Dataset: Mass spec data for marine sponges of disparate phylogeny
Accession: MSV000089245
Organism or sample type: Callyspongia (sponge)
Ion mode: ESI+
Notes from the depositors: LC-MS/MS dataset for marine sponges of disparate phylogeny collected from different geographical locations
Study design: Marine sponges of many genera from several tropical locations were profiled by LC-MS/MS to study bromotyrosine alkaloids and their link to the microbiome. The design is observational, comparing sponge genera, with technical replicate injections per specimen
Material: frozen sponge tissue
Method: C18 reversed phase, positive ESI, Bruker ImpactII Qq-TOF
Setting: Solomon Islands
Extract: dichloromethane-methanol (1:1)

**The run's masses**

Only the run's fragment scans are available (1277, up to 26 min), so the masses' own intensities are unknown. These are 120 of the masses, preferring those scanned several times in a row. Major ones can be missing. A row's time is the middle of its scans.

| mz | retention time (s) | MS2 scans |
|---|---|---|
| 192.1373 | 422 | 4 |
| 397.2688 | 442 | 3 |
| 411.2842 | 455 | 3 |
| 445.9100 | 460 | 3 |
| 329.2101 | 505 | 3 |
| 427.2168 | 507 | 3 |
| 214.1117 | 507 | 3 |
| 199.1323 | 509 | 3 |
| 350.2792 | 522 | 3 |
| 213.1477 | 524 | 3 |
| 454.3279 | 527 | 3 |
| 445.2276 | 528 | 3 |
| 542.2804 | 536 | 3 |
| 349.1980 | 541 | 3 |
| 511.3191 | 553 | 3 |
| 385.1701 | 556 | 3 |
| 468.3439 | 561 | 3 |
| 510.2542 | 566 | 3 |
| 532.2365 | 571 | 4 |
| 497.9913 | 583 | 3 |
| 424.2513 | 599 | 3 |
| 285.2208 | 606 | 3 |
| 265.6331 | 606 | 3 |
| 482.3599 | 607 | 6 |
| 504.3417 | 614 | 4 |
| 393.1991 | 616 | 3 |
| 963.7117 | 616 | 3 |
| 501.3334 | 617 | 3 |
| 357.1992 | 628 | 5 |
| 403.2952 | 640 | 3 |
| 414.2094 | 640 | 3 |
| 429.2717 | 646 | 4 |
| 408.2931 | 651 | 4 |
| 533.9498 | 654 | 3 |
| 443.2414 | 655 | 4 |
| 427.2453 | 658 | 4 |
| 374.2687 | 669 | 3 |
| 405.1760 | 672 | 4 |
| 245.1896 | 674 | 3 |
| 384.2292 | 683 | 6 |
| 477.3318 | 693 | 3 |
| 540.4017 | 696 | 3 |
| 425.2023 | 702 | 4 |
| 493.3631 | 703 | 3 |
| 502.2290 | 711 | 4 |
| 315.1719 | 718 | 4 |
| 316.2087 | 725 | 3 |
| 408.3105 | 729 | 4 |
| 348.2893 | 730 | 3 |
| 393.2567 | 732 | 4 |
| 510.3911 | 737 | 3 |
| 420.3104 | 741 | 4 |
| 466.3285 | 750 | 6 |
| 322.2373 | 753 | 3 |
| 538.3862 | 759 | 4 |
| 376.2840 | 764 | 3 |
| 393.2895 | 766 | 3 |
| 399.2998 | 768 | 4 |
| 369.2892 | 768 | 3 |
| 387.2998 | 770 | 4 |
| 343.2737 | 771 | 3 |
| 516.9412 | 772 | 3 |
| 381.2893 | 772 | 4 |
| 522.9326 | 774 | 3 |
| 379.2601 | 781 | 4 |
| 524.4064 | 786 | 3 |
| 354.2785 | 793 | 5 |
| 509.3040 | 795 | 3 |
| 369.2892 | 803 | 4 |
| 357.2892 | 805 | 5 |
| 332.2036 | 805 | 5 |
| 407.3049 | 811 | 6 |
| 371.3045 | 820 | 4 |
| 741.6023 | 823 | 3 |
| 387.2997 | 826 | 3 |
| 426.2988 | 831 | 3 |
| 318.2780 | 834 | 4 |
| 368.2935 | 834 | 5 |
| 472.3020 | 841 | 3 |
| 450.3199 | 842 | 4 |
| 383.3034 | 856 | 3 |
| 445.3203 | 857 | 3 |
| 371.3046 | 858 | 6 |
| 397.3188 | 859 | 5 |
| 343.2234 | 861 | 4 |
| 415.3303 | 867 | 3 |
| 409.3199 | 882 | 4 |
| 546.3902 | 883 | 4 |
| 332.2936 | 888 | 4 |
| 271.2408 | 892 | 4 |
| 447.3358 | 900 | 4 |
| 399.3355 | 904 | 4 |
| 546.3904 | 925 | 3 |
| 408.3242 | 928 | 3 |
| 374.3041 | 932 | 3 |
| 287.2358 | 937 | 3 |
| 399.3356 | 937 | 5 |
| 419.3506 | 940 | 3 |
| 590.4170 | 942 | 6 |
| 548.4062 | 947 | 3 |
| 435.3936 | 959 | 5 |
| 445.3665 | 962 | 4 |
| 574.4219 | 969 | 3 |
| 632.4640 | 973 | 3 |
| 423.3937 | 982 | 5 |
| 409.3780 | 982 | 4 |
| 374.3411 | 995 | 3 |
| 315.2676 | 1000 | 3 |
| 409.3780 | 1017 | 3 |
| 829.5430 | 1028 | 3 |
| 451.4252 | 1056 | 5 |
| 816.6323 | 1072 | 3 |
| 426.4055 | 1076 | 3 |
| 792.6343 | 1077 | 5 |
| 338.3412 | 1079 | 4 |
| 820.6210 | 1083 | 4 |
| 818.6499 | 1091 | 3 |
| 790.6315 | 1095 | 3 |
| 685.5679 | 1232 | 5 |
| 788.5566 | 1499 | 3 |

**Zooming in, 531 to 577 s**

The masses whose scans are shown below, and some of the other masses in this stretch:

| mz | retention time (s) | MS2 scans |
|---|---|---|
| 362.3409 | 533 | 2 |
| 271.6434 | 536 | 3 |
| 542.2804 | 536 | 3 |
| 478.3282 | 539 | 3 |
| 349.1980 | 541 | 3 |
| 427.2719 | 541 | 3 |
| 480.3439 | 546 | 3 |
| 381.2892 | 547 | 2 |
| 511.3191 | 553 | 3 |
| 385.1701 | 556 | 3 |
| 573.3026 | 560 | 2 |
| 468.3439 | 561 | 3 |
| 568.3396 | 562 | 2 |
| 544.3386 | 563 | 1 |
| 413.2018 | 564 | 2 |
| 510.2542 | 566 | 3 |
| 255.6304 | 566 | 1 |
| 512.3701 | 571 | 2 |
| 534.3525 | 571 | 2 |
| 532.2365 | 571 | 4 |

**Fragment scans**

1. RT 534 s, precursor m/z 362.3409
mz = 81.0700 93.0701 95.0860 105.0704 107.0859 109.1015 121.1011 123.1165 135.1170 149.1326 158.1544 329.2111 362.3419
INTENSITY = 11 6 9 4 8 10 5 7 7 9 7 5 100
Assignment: Composition C24H44NO+; not identified further. Estimated probability 0.99. Class: Prenol lipids.

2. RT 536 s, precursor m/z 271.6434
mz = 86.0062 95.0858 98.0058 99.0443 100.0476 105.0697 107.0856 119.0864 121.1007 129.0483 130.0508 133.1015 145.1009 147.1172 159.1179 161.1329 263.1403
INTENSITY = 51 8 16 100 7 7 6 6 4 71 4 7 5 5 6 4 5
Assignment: No confident match or formula.

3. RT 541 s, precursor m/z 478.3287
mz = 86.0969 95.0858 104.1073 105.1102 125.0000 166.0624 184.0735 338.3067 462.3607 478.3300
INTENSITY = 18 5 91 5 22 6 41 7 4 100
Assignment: Probably LPC O-16:2, C24H48NO6P, as [M+H]+. Estimated probability 0.78.

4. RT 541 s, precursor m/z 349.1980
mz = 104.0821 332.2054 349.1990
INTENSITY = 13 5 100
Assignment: Best ion formula, uncertain: C18H30NaO5+. Another ion of the same compound would help confirm this. Estimated probability 0.55.

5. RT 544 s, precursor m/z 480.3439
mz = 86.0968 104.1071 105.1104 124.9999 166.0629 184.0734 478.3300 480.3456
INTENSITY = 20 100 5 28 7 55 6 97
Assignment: C24H51NO6P+; most likely C24H50NO6P as [M+H]+. No structure assigned. Estimated probability 0.96. Class: Glycerophospholipids.

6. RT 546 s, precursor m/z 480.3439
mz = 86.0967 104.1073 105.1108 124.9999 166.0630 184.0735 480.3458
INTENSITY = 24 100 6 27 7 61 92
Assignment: C24H51NO6P+; most likely C24H50NO6P as [M+H]+. No structure assigned. Estimated probability 0.96. Class: Glycerophospholipids.

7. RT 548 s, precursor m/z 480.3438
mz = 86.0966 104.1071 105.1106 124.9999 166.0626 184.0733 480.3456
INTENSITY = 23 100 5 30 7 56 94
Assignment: Composition C24H51NO6P+; not identified further. Estimated probability 1.00. Class: Glycerophospholipids.

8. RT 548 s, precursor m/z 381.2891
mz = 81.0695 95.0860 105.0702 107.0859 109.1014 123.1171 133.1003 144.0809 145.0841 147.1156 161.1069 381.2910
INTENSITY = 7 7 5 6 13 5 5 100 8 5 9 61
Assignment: C25H37N2O+; most likely C25H36N2O as [M+H]+. No structure assigned. Estimated probability 0.73.
Ranked candidates for C25H36N2O [M+H]+: CC(C)=CCCC(C)=CCCC(C)CC(=O)NCCc1c[nH]c2ccccc12 (in silico) (0.16); none of these (0.84)

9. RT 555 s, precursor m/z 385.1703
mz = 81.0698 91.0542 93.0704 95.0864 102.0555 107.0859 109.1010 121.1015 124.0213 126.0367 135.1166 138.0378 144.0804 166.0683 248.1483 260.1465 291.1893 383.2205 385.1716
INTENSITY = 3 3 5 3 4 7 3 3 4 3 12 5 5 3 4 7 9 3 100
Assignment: Low-mass fragments fit 144.0804 C10H10N+, 135.1166 C10H15+, 107.0859 C8H11+, 102.0555 C4H8NO2+, 93.0704 C7H9+.

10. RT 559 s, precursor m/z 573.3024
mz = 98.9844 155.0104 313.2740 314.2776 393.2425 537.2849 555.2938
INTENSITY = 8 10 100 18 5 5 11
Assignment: Neutral losses: H2O to 555.2938. Probably LPI 16:0, C25H49O12P, as [M+H]+. Estimated probability 0.88.

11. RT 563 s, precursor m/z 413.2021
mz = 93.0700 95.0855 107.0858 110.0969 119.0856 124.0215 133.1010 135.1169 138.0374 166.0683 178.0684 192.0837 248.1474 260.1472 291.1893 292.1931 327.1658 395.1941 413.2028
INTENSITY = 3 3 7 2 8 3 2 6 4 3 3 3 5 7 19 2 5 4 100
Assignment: Low-mass fragments fit 135.1169 C10H15+, 119.0856 C9H11+, 107.0858 C8H11+, 95.0855 C7H11+, 93.0700 C7H9+. Tentative formulas, best first: C18H29N4O7+, score 0.30.

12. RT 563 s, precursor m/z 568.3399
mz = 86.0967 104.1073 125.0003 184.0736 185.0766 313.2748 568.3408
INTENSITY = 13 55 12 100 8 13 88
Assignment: Fragments are those of a lysophosphatidylcholine. Mass fits LPC 22:6, C30H50NO7P, as [M+H]+.

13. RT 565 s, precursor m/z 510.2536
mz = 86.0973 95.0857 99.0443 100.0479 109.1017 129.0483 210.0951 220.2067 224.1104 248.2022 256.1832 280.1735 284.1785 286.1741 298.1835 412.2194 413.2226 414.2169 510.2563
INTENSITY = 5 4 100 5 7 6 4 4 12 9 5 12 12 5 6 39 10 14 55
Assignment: Low-mass fragments fit 109.1017 C8H13+, 99.0443 C5H7O2+.

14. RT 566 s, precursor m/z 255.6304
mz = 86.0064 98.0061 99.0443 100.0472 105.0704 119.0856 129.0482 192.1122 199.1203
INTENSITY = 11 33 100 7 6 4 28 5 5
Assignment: No confident match or formula.

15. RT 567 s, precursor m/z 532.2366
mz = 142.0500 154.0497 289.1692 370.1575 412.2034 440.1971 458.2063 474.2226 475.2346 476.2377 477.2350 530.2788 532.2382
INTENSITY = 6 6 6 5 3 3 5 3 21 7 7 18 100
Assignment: Low-mass fragments fit 154.0497 C7H8NO3+, 142.0500 C6H8NO3+.

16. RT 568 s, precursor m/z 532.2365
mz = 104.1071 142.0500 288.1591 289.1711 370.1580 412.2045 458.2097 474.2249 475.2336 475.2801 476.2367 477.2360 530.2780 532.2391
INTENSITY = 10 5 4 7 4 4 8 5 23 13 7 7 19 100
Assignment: Low-mass fragments fit 142.0500 C6H8NO3+, 104.1071 C5H14NO+.

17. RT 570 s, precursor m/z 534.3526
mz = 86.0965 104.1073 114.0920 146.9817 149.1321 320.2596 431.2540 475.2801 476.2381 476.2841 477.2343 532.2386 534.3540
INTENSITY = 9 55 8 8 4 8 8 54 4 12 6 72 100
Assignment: Neutral losses: C3H9N to 475.2801. C25H54NNaO7P+; most likely C25H54NO7P as [M+Na]+. No structure assigned. Estimated probability 0.87. Class: Glycerophospholipids.
Ranked candidates for C25H54NO7P [M+Na]+: 1-O-(2-methoxyhexadecyl)-glycerol-3-phosphocholine, CCCCCCCCCCCCCCC(COCC(O)COP(=O)([O-])OCC[N+](C)(C)C)OC (0.44); CCCCCCCCCCCCCCC(O)COCC(COP(=O)([O-])OCC[N+](C)(C)C)OC (0.11); CCCCCCCCCCCCCCCC(C)(O)OCC(O)COP(=O)([O-])OCC[N+](C)(C)C (0.08); none of these (0.37)

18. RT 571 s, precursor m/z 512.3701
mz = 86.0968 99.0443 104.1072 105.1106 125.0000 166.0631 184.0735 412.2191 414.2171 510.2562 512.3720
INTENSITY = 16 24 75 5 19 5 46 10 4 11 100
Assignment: Appears at about the same time as scan 17, and together they fit one molecule, C25H54NO7P, as [M+Na]+ there and [M+H]+ here. So this ion is probably C25H55NO7P+.
Ranked candidates for C25H54NO7P [M+H]+: 1-O-(2-methoxyhexadecyl)-glycerol-3-phosphocholine, CCCCCCCCCCCCCCC(COCC(O)COP(=O)([O-])OCC[N+](C)(C)C)OC (0.47); none of these (0.53)

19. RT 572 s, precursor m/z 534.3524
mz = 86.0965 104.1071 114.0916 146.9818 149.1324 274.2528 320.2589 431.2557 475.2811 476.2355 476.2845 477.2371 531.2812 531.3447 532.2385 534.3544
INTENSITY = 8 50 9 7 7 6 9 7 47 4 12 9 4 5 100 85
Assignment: C25H54NNaO7P+; most likely C25H54NO7P as [M+Na]+. No structure assigned.

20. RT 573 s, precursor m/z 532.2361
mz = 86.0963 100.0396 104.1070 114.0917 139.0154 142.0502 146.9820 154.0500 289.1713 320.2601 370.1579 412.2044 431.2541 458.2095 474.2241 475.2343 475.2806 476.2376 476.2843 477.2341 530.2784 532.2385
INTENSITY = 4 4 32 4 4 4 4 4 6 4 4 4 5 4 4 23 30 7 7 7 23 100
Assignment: Low-mass fragments fit 154.0500 C7H8NO3+, 142.0502 C6H8NO3+, 104.1070 C5H14NO+, 100.0396 C4H6NO2+, 86.0963 C5H12N+.

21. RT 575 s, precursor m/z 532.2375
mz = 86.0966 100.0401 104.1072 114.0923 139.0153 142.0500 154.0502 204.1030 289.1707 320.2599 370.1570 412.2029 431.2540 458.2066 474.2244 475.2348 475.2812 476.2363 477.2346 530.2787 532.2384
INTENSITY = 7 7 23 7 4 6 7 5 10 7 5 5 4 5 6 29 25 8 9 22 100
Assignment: Low-mass fragments fit 154.0502 C7H8NO3+, 142.0500 C6H8NO3+, 104.1072 C5H14NO+, 86.0966 C5H12N+.

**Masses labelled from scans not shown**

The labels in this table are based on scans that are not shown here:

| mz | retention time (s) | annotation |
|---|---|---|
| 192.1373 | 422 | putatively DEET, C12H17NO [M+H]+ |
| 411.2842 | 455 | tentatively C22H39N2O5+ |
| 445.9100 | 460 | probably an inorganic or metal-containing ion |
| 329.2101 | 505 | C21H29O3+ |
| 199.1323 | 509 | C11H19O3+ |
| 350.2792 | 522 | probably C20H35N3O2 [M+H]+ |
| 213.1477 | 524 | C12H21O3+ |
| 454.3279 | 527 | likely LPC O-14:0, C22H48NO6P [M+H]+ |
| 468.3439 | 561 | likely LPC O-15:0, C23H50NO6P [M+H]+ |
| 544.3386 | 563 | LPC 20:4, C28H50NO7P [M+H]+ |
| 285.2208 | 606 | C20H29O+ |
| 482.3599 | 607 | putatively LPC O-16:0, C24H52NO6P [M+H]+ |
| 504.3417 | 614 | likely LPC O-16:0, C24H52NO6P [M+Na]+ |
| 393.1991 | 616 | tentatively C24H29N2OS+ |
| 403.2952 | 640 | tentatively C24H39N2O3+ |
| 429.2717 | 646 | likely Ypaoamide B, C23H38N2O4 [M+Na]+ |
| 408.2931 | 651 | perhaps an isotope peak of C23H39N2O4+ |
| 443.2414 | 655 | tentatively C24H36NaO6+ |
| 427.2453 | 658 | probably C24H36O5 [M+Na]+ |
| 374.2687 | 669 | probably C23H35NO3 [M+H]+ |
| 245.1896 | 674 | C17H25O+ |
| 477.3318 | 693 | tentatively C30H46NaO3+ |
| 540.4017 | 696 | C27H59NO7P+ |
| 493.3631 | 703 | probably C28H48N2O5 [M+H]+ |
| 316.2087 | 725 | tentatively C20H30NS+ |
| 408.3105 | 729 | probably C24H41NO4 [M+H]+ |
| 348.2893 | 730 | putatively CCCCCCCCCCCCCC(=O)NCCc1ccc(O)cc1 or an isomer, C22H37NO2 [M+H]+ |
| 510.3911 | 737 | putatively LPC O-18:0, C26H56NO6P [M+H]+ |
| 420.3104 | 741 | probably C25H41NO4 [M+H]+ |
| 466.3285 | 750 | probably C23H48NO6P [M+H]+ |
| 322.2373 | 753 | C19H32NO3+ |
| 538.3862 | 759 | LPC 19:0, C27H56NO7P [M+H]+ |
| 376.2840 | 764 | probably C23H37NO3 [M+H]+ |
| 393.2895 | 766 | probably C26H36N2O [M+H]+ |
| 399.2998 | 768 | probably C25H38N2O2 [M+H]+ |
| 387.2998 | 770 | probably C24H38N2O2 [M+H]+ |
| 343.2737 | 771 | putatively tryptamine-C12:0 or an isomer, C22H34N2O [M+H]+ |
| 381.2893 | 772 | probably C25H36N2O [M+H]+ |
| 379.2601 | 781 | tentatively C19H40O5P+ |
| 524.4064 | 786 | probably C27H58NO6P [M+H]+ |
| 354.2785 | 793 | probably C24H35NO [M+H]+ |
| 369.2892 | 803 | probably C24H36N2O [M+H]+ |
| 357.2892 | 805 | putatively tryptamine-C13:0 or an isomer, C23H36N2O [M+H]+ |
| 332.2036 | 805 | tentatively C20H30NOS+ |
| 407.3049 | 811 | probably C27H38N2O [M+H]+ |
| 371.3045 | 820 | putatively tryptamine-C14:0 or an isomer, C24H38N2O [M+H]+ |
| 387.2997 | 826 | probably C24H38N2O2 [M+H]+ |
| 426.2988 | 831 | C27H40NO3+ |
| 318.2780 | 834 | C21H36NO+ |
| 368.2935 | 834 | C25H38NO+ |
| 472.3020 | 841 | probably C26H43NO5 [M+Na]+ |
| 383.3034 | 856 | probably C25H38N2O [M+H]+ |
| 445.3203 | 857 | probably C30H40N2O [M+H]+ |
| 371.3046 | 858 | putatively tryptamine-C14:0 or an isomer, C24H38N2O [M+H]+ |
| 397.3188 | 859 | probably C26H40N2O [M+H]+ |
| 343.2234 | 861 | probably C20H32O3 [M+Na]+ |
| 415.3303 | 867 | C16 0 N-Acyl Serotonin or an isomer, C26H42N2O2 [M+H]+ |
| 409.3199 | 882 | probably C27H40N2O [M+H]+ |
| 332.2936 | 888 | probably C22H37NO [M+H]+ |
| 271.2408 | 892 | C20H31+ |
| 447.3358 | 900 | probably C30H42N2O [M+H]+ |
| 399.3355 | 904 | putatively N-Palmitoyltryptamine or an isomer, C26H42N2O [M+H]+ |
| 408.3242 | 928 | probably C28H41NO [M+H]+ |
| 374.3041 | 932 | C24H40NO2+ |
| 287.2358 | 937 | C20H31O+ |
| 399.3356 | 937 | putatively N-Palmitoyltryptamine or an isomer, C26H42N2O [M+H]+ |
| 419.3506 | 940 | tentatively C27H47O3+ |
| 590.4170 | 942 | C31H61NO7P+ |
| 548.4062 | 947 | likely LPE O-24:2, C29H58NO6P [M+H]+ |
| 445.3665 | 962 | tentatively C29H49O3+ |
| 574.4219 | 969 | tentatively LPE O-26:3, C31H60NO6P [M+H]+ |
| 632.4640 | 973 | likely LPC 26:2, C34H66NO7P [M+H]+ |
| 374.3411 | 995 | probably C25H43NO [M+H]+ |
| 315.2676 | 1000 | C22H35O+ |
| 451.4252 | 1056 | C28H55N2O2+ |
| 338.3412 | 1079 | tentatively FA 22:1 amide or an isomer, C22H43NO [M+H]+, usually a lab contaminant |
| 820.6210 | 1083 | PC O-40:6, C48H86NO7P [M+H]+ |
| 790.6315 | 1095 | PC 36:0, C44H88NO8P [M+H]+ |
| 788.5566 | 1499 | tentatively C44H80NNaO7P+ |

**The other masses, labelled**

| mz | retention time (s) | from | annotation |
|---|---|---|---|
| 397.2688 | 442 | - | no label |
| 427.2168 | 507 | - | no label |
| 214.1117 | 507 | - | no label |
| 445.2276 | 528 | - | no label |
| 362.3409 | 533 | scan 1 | C24H44NO+ |
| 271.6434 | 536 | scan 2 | no label |
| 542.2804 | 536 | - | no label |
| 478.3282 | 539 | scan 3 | likely LPC O-16:2, C24H48NO6P [M+H]+ |
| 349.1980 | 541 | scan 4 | tentatively C18H30NaO5+ |
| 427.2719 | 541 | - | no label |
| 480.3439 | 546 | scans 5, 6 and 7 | probably C24H50NO6P [M+H]+ |
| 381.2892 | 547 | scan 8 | probably C25H36N2O [M+H]+ |
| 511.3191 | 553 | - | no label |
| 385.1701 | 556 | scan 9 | no label |
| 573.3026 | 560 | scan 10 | likely LPI 16:0, C25H49O12P [M+H]+ |
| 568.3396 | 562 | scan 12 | LPC 22:6, C30H50NO7P [M+H]+ |
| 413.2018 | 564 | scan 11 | no label |
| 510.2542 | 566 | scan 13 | no label |
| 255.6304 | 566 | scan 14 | no label |
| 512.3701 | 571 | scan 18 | probably C25H54NO7P [M+H]+ |
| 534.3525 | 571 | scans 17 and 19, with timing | probably [M+Na]+ of the molecule that gives 512.3701 (C25H54NO7P) |
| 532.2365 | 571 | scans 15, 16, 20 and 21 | no label |
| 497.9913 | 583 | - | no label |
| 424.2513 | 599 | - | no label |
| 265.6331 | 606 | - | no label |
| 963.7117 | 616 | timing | probably [2M+H]+ of the molecule that gives 504.3417 (likely LPC O-16:0) |
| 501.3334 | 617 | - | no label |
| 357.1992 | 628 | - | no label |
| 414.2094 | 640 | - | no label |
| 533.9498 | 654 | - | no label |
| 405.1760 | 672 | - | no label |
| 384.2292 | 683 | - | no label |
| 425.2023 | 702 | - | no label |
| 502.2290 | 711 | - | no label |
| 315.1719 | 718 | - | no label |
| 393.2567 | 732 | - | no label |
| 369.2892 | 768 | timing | probably [M+H-H2O]+ of the molecule that gives 387.2998 (C24H38N2O2) |
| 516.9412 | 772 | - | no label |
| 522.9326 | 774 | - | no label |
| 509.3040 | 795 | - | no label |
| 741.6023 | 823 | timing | probably [2M+H]+ of the molecule that gives 371.3045 (putatively tryptamine-C14:0 or an isomer) |
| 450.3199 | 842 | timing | probably [M+H]+ of the molecule that gives 472.3020 (C26H43NO5) |
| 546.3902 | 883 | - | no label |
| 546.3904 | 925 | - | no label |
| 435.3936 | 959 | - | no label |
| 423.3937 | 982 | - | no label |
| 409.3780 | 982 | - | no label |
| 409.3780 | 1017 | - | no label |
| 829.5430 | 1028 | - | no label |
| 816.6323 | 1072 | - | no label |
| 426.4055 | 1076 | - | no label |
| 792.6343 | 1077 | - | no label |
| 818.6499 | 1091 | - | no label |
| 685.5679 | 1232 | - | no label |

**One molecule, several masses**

- At 571 s, 2 masses probably come from one molecule, C25H54NO7P: 512.3701 [M+H]+ and 534.3525 [M+Na]+.
- At 614 s, 2 masses probably come from one molecule, likely LPC O-16:0 (C24H52NO6P): 504.3417 [M+Na]+ and 963.7117 [2M+H]+.
- At 770 s, 2 masses probably come from one molecule, C24H38N2O2: 387.2998 [M+H]+ and 369.2892 [M+H-H2O]+.
- At 820 s, 2 masses probably come from one molecule, putatively tryptamine-C14:0 or an isomer (C24H38N2O): 371.3045 [M+H]+ and 741.6023 [2M+H]+.
- At 841 s, 2 masses probably come from one molecule, C26H43NO5: 472.3020 [M+Na]+ and 450.3199 [M+H]+.